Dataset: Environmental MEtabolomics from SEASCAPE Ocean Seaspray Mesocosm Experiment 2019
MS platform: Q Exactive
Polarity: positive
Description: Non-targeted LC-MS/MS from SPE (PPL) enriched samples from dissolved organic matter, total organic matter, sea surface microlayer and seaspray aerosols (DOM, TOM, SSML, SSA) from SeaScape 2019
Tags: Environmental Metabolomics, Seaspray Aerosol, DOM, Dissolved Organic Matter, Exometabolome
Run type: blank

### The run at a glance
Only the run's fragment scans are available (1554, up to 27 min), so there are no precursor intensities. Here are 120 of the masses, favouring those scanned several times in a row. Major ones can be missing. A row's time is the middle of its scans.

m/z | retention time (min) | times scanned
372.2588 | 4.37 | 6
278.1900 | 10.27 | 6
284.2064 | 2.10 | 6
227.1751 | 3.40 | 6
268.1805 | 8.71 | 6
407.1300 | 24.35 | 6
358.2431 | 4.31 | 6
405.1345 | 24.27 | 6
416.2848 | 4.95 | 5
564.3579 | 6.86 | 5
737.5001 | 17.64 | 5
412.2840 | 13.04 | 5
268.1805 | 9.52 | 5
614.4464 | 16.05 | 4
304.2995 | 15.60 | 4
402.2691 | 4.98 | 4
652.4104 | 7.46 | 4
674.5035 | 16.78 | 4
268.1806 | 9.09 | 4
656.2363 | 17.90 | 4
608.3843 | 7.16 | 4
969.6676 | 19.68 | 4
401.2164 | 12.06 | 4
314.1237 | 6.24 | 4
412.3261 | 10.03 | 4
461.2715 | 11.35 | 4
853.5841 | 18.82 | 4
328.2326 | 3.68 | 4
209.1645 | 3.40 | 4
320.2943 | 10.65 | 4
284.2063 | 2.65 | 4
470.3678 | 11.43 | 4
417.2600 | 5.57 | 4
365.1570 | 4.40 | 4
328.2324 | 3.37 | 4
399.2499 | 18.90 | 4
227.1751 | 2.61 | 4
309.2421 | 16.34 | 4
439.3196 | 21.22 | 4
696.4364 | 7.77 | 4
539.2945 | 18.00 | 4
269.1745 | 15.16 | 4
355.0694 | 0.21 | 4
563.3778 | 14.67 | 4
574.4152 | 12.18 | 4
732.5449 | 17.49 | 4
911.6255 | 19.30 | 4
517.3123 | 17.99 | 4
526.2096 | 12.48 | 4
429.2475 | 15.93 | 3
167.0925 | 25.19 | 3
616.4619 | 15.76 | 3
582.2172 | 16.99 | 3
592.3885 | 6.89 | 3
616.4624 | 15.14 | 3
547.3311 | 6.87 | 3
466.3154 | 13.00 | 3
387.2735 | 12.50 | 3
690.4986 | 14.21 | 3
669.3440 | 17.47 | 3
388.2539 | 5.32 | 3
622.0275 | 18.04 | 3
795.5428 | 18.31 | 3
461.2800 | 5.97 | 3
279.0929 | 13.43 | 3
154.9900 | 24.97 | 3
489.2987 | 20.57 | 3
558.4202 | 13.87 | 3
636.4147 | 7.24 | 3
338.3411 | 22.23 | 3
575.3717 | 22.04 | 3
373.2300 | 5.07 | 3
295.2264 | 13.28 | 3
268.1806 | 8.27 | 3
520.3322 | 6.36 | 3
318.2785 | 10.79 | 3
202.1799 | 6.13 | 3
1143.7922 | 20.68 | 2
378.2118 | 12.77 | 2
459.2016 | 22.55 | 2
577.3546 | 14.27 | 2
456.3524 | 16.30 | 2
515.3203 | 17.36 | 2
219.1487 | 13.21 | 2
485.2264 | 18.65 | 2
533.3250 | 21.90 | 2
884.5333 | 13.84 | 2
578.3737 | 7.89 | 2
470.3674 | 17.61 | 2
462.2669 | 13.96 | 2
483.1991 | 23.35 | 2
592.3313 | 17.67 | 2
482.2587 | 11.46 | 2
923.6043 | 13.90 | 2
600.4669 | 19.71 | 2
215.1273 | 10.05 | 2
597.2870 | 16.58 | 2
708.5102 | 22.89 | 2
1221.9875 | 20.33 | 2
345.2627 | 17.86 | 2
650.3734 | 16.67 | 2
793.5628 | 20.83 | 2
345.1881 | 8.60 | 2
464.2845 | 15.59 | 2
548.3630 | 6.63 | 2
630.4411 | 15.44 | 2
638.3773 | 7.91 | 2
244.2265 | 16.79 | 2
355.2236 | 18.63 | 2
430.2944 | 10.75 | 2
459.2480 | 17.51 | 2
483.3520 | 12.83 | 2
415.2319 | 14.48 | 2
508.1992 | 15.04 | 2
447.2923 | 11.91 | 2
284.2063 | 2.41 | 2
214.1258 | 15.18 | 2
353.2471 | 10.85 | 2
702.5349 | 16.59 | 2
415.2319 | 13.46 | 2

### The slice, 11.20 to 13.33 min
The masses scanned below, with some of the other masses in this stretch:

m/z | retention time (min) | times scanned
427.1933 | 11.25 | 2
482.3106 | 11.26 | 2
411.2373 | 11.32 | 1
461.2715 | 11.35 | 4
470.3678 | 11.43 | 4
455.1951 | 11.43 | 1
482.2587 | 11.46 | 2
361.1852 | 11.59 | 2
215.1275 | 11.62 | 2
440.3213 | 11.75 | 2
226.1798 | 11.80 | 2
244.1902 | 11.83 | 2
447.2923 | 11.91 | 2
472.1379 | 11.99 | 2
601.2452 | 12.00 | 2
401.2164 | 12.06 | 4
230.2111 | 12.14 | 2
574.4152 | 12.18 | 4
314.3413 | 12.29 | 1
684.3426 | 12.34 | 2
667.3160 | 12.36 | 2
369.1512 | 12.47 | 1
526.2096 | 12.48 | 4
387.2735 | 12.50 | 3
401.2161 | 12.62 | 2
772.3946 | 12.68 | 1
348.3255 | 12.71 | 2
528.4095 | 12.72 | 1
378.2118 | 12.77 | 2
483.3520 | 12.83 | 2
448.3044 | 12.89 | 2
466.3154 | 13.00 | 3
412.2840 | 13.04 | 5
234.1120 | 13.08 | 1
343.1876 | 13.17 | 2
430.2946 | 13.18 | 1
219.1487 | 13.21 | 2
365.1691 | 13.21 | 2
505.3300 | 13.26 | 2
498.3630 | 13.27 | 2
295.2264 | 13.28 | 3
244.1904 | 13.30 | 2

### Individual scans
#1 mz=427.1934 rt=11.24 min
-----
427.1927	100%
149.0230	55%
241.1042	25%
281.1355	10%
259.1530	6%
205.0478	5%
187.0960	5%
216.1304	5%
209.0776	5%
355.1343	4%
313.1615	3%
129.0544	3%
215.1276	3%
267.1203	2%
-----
Losses from the precursor: C6H10O4 to 281.1355. Ranked ion formulas (unconfirmed): C19H32NaO9+ 0.28. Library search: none.

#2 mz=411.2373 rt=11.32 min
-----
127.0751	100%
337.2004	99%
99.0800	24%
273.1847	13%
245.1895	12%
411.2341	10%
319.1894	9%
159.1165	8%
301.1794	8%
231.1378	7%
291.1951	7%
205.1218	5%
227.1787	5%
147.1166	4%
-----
Assigned product ions: 337.2004 C19H29O5+, 127.0751 C7H11O2+, 99.0800 C6H11O+. Ion C22H35O7+, likely [M+H]+ of C22H34O7; structure open.

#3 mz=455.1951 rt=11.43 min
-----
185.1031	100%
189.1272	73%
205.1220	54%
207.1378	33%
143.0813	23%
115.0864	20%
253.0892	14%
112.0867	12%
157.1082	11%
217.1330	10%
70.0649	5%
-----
Assigned ions: 207.1378 C13H19O2+, 205.1220 C13H17O2+, 189.1272 C13H17O+, 185.1031 C7H13N4O2+, 143.0813 C6H11N2O2+, 115.0864 C5H11N2O+. [M+H]+ of C20H30N4O6S; best candidate, uncertain: Cc1c(C)c(S(=O)(=O)NC(N)=NCCCC(NC=O)C(=O)O)c(C)c2c1OC(C)(C)C2. Class: Carboxylic acids and derivatives.
Ranked candidates for C20H30N4O6S [M+H]+:
- Cc1c(C)c(S(=O)(=O)NC(N)=NCCCC(NC=O)C(=O)O)c(C)c2c1OC(C)(C)C2 67%
- none of these 33%

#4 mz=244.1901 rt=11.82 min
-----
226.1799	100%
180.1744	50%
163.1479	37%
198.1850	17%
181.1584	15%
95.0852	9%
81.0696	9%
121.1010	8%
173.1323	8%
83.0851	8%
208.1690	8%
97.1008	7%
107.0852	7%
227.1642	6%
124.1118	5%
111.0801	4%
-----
Assigned ions: 226.1799 C13H24NO2+, 198.1850 C12H24NO+, 181.1584 C12H21O+, 180.1744 C12H22N+, 163.1479 C12H19+, 95.0852 C7H11+. Ion C13H26NO3+, likely [M+H]+ of C13H25NO3; structure open. Class: Fatty Acyls.
Ranked candidates for C13H25NO3 [M+H]+:
- 13-amino-13-oxotridecanoic acid, NC(=O)CCCCCCCCCCCC(=O)O (in silico) 21%
- none of these 79%

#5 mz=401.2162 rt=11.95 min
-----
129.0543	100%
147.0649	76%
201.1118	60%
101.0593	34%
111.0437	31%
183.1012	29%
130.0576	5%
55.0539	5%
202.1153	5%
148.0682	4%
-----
Fragments: 147.0649 C6H11O4+, 129.0543 C6H9O3+. The ion is C20H33O8+. Class: Carboxylic acids and derivatives.

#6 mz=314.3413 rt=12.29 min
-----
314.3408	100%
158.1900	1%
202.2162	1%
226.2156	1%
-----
Fragment formulas: 202.2162 C12H28NO+, 158.1900 C10H24N+. Ion C20H44NO+, likely [M]+ of C20H44NO; structure open.
Ranked candidates for C20H44NO [M]+:
- CCCCCCCC[N+](C)(C)CCCCCCCCCCO (in silico) 23%
- none of these 77%

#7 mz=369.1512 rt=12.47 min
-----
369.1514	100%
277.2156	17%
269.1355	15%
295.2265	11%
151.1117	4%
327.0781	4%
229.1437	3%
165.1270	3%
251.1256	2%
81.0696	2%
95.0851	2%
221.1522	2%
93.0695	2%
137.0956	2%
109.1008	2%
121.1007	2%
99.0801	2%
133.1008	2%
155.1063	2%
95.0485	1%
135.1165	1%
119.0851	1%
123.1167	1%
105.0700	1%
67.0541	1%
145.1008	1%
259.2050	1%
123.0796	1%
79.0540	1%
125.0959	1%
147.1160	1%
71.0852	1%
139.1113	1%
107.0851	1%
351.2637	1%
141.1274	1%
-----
Ion formula probably C16H26NaO8+. The call may need more than this one scan.

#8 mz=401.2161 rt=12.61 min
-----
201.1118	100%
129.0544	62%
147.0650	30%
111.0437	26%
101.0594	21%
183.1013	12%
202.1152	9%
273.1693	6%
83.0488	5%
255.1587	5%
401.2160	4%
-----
Fragment formulas: 201.1118 C10H17O4+, 147.0650 C6H11O4+, 129.0544 C6H9O3+. The ion is C20H33O8+. Class: Carboxylic acids and derivatives.

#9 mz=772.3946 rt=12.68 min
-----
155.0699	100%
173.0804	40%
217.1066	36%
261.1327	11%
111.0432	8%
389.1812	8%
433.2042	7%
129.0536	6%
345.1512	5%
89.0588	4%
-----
Assigned product ions: 261.1327 C12H21O6+, 217.1066 C10H17O5+, 173.0804 C8H13O4+, 155.0699 C8H11O3+. Ion C34H62NO18+, likely [M+NH4]+ of C34H58O18; structure open.

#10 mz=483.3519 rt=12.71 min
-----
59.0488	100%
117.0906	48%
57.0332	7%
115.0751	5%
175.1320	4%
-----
Assigned ions: 117.0906 C6H13O2+, 59.0488 C3H7O+. Neutral formula C24H50O9 ([M+H]+); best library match PPG (8), SMILES CC(O)COC(C)COC(C)COC(C)COC(C)COC(C)COC(C)COC(C)CO. Belongs to Organic oxygen compounds / Organooxygen compounds.

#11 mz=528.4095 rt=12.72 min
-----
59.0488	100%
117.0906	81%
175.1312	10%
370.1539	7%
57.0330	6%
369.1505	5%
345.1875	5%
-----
Ion C26H58NO9+, likely [M+NH4]+ of C26H54O9; structure open. Class: Organooxygen compounds. This scan alone may not settle the call.
Ranked candidates for C26H54O9 [M+NH4]+:
- CCOC(C)COC(C)COC(C)COC(C)COC(C)COC(C)COC(C)COC(C)CO 35%
- CCOCC(C)OCC(C)OCC(C)OCC(C)OCC(C)OCC(C)OCC(C)OCC(C)O 20%
- none of these 45%

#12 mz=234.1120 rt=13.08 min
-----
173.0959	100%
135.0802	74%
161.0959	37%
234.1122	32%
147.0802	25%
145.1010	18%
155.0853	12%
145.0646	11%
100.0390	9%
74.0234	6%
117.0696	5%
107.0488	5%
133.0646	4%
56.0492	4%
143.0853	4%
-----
Level 3: related to the [M+H]+ ion of Metaxalone, Cc1cc(C)cc(OCC2CNC(=O)O2)c1, with +C (+12.0000 Da). (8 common, 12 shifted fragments) Formula C13H15NO3, [M+H]+. The scaffold is a hypothesis.

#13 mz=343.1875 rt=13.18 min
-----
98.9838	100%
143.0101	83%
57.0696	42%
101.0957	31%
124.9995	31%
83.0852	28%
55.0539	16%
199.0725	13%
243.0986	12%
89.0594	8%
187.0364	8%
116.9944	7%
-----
Fragment formulas: 143.0101 C2H8O5P+, 98.9838 H4O4P+. Ion C14H32O7P+, likely [M+H]+ of C14H31O7P; structure open. Class: Organic phosphoric acids and derivatives.

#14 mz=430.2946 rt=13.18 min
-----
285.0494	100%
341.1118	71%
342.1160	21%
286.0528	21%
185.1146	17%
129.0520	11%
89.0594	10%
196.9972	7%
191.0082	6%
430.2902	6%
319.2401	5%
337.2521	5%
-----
The ion is C26H40NO4+. This scan alone may not settle the call. Much of the strong signal is not assigned to this ion.

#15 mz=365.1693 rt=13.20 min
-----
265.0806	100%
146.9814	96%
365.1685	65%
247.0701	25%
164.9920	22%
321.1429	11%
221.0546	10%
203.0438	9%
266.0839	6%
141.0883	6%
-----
Comes out with scan 13, and the two masses fit one molecule, C14H31O7P, as [M+H]+ there and [M+Na]+ here. Fragment formulas: 265.0806 C8H19NaO6P+, 146.9814 C2H5NaO4P+. Likely bis(2-butoxyethyl) 2-hydroxyethyl phosphate, CCCCOCCOP(=O)(OCCO)OCCOCCCC (C14H31O7P, [M+Na]+).
Ranked candidates for C14H31O7P [M+Na]+:
- bis(2-butoxyethyl) 2-hydroxyethyl phosphate, CCCCOCCOP(=O)(OCCO)OCCOCCCC 74%
- none of these 26%

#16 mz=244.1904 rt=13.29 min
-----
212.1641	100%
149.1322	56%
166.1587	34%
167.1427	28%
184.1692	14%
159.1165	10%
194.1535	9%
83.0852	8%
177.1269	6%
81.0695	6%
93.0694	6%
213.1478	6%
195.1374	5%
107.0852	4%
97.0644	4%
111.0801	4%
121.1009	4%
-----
Peaks explained: 212.1641 C12H22NO2+, 166.1587 C11H20N+, 149.1322 C11H17+. Ion C13H26NO3+, likely [M+H]+ of C13H25NO3; structure open. Class: Fatty Acyls.

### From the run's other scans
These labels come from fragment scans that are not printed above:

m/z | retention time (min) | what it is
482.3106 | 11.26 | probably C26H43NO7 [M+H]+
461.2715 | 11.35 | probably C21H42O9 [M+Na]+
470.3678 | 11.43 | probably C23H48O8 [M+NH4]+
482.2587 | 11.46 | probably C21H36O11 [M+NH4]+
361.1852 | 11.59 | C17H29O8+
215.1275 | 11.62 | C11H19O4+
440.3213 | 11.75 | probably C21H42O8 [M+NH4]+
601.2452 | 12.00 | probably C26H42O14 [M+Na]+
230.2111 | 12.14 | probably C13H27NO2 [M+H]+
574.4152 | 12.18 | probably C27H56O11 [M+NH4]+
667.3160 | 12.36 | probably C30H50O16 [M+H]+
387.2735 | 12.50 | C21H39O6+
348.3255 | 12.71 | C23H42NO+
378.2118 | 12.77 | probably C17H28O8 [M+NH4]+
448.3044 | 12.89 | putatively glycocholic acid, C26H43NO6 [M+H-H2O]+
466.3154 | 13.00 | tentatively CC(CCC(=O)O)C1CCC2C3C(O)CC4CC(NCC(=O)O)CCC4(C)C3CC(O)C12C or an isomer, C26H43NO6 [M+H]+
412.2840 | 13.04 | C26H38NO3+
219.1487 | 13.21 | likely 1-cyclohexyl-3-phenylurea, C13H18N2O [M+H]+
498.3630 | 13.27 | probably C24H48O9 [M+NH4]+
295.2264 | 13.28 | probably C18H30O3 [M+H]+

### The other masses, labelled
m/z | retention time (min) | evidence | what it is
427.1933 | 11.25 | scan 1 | no label
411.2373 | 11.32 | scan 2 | probably C22H34O7 [M+H]+
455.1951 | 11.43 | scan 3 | tentatively Cc1c(C)c(S(=O)(=O)NC(N)=NCCCC(NC=O)C(=O)O)c(C)c2c1OC(C)(C)C2, C20H30N4O6S [M+H]+
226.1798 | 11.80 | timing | probably [M+H-H2O]+ of the molecule that gives 244.1902 (C13H25NO3)
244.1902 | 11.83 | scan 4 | probably C13H25NO3 [M+H]+
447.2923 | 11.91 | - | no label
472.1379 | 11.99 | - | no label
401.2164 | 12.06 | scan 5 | C20H33O8+
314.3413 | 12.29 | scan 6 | probably C20H44NO [M]+
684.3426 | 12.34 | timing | probably [M+NH4]+ of the molecule that gives 667.3160 (C30H50O16)
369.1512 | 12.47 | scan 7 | tentatively C16H26NaO8+
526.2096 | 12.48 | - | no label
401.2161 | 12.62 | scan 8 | C20H33O8+
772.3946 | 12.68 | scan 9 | probably C34H58O18 [M+NH4]+
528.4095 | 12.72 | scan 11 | probably C26H54O9 [M+NH4]+
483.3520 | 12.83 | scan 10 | putatively PPG (8), C24H50O9 [M+H]+, usually a lab contaminant
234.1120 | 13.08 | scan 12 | probably C13H15NO3 [M+H]+
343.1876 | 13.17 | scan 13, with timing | probably [M+H]+ of the molecule that gives 365.1691 (likely bis(2-butoxyethyl) 2-hydroxyethyl phosphate), usually a lab contaminant
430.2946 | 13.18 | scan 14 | probably C26H40NO4+ (the spectrum may be mixed)
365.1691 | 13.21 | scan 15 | likely bis(2-butoxyethyl) 2-hydroxyethyl phosphate, C14H31O7P [M+Na]+, usually a lab contaminant
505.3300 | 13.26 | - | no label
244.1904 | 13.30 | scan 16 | probably C13H25NO3 [M+H]+

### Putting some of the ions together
- At 11.83 min, 2 masses probably come from one molecule, C13H25NO3: 244.1902 [M+H]+ and 226.1798 [M+H-H2O]+.
- At 12.36 min, 2 masses probably come from one molecule, C30H50O16: 667.3160 [M+H]+ and 684.3426 [M+NH4]+.
- At 13.21 min, 2 masses probably come from one molecule, likely bis(2-butoxyethyl) 2-hydroxyethyl phosphate (C14H31O7P), usually a lab contaminant: 365.1691 [M+Na]+ and 343.1876 [M+H]+.